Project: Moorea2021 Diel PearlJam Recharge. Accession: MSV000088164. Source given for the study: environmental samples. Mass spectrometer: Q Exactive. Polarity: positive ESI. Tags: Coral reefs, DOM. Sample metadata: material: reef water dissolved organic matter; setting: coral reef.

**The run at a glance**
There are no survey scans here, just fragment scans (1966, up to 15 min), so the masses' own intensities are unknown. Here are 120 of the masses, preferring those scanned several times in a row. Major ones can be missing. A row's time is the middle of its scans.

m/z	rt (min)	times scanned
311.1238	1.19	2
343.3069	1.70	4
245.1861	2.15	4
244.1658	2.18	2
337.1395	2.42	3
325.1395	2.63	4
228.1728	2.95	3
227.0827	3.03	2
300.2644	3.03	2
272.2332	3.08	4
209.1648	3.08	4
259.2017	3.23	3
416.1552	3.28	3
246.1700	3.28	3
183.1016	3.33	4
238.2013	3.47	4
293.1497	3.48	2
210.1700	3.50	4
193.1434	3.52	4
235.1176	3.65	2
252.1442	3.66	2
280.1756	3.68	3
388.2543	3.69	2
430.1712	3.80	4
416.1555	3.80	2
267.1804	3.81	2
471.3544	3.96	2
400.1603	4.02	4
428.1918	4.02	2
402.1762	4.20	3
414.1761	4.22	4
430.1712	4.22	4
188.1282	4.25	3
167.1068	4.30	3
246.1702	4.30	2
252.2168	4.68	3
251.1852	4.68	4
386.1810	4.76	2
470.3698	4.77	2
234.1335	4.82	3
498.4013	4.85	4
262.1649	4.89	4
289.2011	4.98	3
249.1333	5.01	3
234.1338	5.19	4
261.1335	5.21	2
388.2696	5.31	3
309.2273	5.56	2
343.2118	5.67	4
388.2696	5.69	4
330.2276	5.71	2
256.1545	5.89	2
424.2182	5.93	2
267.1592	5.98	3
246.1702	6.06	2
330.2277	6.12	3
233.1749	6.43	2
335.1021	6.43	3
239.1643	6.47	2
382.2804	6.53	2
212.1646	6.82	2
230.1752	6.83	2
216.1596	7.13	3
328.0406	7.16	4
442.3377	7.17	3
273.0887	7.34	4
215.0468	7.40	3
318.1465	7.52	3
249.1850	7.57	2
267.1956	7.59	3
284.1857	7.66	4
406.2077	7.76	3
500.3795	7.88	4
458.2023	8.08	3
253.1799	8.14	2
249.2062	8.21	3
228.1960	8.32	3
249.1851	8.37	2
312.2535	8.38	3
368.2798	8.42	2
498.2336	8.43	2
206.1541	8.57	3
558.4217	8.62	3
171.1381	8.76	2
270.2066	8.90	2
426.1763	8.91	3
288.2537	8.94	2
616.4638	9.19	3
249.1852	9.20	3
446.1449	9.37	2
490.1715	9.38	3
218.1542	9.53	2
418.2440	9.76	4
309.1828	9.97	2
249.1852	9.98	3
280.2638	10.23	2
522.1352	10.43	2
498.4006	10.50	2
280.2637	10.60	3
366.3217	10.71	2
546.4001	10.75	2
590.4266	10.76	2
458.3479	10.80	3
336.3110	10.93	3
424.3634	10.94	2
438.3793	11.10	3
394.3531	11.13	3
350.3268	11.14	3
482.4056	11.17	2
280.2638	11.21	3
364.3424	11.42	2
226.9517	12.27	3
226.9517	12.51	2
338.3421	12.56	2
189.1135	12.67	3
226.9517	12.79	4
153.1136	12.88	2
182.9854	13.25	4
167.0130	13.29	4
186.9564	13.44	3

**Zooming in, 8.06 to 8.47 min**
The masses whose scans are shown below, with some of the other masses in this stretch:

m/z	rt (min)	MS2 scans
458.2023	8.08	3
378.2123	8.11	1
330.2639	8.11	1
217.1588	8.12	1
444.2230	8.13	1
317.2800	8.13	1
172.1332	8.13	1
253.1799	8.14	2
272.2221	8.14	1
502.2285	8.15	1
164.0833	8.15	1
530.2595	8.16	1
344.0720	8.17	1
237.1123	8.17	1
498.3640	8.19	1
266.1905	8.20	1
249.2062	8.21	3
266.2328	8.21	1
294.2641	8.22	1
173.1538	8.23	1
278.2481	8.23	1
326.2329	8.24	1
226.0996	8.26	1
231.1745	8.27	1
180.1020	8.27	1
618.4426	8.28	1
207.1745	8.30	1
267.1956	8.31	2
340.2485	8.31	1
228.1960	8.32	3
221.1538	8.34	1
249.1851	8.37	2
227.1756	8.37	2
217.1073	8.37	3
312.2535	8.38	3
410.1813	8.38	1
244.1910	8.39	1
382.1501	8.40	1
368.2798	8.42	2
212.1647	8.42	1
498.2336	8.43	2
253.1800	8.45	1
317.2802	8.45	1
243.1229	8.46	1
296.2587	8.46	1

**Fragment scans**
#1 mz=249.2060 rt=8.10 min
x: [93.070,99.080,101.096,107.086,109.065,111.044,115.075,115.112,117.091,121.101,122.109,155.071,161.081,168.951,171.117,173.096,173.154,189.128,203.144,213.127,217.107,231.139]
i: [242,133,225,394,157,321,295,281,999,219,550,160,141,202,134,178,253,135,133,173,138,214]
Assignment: Likely formula C13H28O4 ([M+H]+, ion C13H29O4+). (p = 0.84) Class: Organooxygen compounds. This scan alone may not settle the call.

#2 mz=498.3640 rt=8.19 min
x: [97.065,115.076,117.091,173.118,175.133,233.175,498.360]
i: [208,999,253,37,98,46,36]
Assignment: Likely formula C24H48O9 ([M+NH4]+, ion C24H52NO9+). (p = 0.92)

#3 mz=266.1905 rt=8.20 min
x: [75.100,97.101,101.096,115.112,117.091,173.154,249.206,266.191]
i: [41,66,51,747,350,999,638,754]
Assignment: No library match. Formula: undetermined. Low-mass fragments fit 173.154 C10H21O2+, 117.091 C6H13O2+, 115.112 C7H15O+, 101.096 C6H13O+.

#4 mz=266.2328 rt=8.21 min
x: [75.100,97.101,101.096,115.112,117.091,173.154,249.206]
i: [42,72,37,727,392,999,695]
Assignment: Elutes with scan 1, and the two masses fit one molecule, C13H28O4, as [M+H]+ there and [M+NH4]+ here. Likely Tri(propylene glycol) butyl ether, CCCCOCC(C)OCC(C)OCC(C)O (C13H28O4, [M+NH4]+). (p = 0.71). Class: Organooxygen compounds.
Ranked candidates for C13H28O4 [M+NH4]+:
  Tri(propylene glycol) butyl ether, CCCCOCC(C)OCC(C)OCC(C)O (0.71)
  3-[3-(3-butoxypropoxy)propoxy]propan-1-ol, CCCCOCCCOCCCOCCCO (0.08)
  something else (0.21)

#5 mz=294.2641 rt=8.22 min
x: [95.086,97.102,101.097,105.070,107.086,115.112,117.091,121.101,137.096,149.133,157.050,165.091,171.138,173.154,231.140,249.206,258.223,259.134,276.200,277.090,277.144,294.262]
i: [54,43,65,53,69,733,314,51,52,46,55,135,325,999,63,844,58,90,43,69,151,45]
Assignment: Likely formula C15H32O4 ([M+NH4]+, ion C15H36NO4+). (p = 0.90).
Ranked candidates for C15H32O4 [M+NH4]+:
  1-[2-[2-(2-ethoxypropoxy)propoxy]propoxy]butane, CCCCOCC(C)OCC(C)OCC(C)OCC (0.11)
  something else (0.89)

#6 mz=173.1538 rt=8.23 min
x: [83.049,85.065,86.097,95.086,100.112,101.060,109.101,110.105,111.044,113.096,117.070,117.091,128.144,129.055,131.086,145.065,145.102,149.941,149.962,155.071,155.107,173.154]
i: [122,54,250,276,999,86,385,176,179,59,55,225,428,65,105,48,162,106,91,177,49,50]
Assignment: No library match. Formula: undetermined. Losses from the precursor: C4H8 to 117.091. Low-mass fragments fit 128.144 C8H18N+, 117.091 C6H13O2+, 113.096 C7H13O+, 101.060 C5H9O2+, 100.112 C6H14N+.

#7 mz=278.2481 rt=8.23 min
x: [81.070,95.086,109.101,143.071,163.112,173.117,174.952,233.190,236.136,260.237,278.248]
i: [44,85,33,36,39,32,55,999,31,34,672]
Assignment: The ion is C18H32NO+. (p = 0.98)

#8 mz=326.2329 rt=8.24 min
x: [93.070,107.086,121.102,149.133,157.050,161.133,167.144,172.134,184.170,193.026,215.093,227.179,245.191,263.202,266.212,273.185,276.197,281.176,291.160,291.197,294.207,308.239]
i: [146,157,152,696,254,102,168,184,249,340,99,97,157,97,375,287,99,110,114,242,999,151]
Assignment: The ion is C18H32NO4+. (p = 1.00)

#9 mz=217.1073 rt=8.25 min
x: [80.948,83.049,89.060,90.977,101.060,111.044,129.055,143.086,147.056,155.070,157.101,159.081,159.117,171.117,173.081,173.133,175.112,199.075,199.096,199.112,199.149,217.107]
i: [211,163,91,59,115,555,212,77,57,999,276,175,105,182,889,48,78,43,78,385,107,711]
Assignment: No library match. Candidate ion formulas, none certain: C10H17O5+ 0.86. The first would be C10H16O5 as [M+H]+. Low-mass fragments fit 173.081 C8H13O4+, 155.070 C8H11O3+, 129.055 C6H9O3+, 111.044 C6H7O2+, 83.049 C5H7O+.

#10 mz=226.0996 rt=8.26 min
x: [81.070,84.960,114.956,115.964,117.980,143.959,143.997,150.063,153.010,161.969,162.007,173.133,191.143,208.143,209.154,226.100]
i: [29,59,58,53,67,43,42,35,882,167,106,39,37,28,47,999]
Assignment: The ion is C12H17ClNO+. (p = 0.97)

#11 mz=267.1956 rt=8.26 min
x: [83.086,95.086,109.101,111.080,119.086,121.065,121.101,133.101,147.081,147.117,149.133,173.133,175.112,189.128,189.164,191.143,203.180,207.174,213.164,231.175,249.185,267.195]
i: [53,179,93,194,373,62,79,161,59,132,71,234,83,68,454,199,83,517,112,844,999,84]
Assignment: The ion is C16H27O3+. (p = 1.00)

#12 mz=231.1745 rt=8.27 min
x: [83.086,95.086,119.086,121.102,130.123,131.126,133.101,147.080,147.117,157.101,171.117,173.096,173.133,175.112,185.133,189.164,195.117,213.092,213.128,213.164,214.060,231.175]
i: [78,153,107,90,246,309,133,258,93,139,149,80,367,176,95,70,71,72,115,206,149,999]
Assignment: The ion is C16H23O+. (p = 1.00)

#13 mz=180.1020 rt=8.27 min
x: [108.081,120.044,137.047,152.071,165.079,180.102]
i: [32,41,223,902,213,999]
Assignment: Tentatively ethyl 4-(methylamino)benzoate, CCOC(=O)c1ccc(NC)cc1 (C10H13NO2, [M+H]+). (p = 0.54).
Ranked candidates for C10H13NO2 [M+H]+:
  ethyl 4-(methylamino)benzoate, CCOC(=O)c1ccc(NC)cc1 (0.54)
  something else (0.46)

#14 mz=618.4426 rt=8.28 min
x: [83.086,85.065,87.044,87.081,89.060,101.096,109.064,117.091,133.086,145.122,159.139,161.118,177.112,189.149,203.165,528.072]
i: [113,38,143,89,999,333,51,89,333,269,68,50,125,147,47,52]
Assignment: Likely formula C29H60O12 ([M+NH4]+, ion C29H64NO12+). (p = 0.96). Class: Organooxygen compounds.
Ranked candidates for C29H60O12 [M+NH4]+:
  CCCCOCCOCCOCCOCCOCCOCCOCCOCCOCCOCCOCCOC(C)C (0.31)
  CCCCOCCOCCOCCOCCOCCOCCOCCOCCOCCOCCOCCOCCC (in silico) (0.04)
  something else (0.65)

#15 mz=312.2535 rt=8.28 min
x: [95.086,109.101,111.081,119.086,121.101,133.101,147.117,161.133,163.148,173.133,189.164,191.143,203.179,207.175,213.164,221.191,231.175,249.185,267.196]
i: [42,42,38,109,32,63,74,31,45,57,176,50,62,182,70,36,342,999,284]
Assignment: Likely formula C18H30O3 ([M+NH4]+, ion C18H34NO3+). (p = 0.88)

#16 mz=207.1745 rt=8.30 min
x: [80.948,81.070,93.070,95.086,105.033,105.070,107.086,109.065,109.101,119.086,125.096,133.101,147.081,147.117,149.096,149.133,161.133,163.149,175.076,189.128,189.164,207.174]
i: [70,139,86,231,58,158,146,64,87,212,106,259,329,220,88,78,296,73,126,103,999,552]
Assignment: The ion is C14H23O+. (p = 1.00)

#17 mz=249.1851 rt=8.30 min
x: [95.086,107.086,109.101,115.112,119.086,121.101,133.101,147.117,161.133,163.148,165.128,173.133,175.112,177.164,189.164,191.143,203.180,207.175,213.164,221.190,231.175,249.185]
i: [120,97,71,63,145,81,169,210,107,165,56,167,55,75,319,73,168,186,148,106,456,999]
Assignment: The ion is C16H25O2+. (p = 1.00)

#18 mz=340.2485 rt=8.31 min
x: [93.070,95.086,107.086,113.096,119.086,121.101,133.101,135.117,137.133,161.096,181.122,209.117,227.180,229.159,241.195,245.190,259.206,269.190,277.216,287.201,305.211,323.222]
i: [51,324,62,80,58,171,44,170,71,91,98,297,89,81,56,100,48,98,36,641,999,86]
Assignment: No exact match. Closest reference: Oxandrolone, CC12COC(=O)CC1CCC1C2CCC2(C)C1CCC2(C)O ([M+NH4]+ 324.2533), shifted by +15.9949 (+O). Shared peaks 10, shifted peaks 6. Likely C19H30O4, observed as [M+NH4]+. Treat the relationship as a lead only.

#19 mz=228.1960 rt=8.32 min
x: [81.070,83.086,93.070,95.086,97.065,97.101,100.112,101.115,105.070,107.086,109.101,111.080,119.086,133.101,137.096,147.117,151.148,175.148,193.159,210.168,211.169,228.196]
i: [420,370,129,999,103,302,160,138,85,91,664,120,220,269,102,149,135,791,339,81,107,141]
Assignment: The ion is C13H26NO2+. (p = 1.00) Class: Fatty Acyls.

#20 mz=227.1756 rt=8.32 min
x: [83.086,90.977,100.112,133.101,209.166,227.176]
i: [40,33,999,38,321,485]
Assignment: The ion is C12H23N2O2+. (p = 1.00)

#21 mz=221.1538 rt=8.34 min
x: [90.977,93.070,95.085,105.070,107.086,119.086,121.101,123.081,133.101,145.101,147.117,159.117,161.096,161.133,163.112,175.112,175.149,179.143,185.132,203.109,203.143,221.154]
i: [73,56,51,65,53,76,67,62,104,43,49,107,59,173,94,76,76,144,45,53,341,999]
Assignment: The ion is C14H21O2+. (p = 0.99)

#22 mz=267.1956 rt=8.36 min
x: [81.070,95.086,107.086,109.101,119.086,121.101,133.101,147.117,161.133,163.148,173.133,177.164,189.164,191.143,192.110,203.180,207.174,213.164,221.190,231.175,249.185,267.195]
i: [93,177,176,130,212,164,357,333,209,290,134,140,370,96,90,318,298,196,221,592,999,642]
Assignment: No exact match. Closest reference: 12,15-dihydroxy-7-methyl-8-oxabicyclo[11.3.0]hexadeca-2,10-dien-9-one, CC1CCCC=CC2CC(O)CC2C(O)C=CC(=O)O1 ([M+H-H2O]+ 263.1642), shifted by +4.0313 (+H4). (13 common, 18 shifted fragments) That gives C16H27O3+. Reads as four more hydrogens. The formula is firmer than the structure.

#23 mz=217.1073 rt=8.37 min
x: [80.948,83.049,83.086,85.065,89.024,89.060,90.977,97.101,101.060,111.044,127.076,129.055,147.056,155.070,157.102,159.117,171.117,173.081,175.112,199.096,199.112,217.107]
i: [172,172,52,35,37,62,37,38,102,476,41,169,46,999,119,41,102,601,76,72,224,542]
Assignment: The ion is C10H17O5+. Possibly formed in the source. (p = 0.99)

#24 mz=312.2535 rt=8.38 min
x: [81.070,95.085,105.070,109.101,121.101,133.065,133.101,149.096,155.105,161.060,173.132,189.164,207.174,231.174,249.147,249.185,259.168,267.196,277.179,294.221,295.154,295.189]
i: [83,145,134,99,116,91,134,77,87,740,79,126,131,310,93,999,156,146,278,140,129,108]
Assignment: The ion is C18H34NO3+. (p = 0.95)

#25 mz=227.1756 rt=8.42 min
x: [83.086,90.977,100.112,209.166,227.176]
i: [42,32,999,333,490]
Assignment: The ion is C12H23N2O2+. (p = 1.00)

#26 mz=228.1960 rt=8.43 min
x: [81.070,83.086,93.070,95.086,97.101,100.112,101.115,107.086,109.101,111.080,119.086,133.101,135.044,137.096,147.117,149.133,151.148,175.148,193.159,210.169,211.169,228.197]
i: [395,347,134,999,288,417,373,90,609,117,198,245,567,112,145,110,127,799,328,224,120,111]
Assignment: The ion is C13H26NO2+. (p = 1.00) Class: Fatty Acyls.

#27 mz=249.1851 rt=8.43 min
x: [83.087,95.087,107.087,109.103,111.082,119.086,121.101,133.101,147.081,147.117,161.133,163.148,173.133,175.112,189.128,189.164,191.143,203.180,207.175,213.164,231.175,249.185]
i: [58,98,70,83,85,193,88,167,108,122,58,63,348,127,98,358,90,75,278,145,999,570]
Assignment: The ion is C16H25O2+. (p = 1.00) Class: Prenol lipids.

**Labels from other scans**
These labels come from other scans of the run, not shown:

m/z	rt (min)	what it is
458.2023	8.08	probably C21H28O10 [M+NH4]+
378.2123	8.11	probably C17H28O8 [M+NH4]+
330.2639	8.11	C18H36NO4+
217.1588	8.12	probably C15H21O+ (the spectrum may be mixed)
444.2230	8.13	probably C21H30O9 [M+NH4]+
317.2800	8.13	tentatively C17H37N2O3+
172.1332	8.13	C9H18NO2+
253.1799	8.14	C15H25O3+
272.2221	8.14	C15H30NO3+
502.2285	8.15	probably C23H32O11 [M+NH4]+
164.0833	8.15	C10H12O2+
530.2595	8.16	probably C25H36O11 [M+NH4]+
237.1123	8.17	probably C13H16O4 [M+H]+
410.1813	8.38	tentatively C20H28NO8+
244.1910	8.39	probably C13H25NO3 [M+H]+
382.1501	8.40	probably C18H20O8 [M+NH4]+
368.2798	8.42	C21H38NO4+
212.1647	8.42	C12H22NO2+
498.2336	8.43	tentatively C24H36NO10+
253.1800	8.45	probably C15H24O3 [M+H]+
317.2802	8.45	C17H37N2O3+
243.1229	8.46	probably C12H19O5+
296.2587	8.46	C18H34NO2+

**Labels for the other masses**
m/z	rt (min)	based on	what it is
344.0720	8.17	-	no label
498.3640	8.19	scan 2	probably C24H48O9 [M+NH4]+
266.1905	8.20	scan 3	no label
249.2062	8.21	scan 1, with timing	probably [M+H]+ of the molecule that gives 266.2328 (likely Tri(propylene glycol) butyl ether), usually a lab contaminant
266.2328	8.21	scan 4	likely Tri(propylene glycol) butyl ether, C13H28O4 [M+NH4]+, usually a lab contaminant
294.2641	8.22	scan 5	probably C15H32O4 [M+NH4]+
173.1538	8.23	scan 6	no label
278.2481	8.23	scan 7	C18H32NO+
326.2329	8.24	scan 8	C18H32NO4+
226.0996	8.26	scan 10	C12H17ClNO+
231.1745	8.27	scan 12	C16H23O+
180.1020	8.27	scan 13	tentatively ethyl 4-(methylamino)benzoate, C10H13NO2 [M+H]+
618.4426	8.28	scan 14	probably C29H60O12 [M+NH4]+
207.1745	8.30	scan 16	C14H23O+
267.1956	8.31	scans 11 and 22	C16H27O3+
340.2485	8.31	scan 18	probably C19H30O4 [M+NH4]+
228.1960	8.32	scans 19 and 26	C13H26NO2+
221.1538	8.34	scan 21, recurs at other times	C14H21O2+ (perhaps background, or a peak's tail)
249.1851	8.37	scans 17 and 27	C16H25O2+
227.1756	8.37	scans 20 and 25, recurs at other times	C12H23N2O2+ (perhaps background, or a peak's tail)
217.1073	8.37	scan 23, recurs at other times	C10H17O5+ (perhaps background, or a peak's tail)
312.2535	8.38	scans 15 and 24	probably C18H30O3 [M+NH4]+

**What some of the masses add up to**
- At 8.21 min, 2 masses probably come from one molecule, likely Tri(propylene glycol) butyl ether (C13H28O4), usually a lab contaminant: 266.2328 [M+NH4]+ and 249.2062 [M+H]+.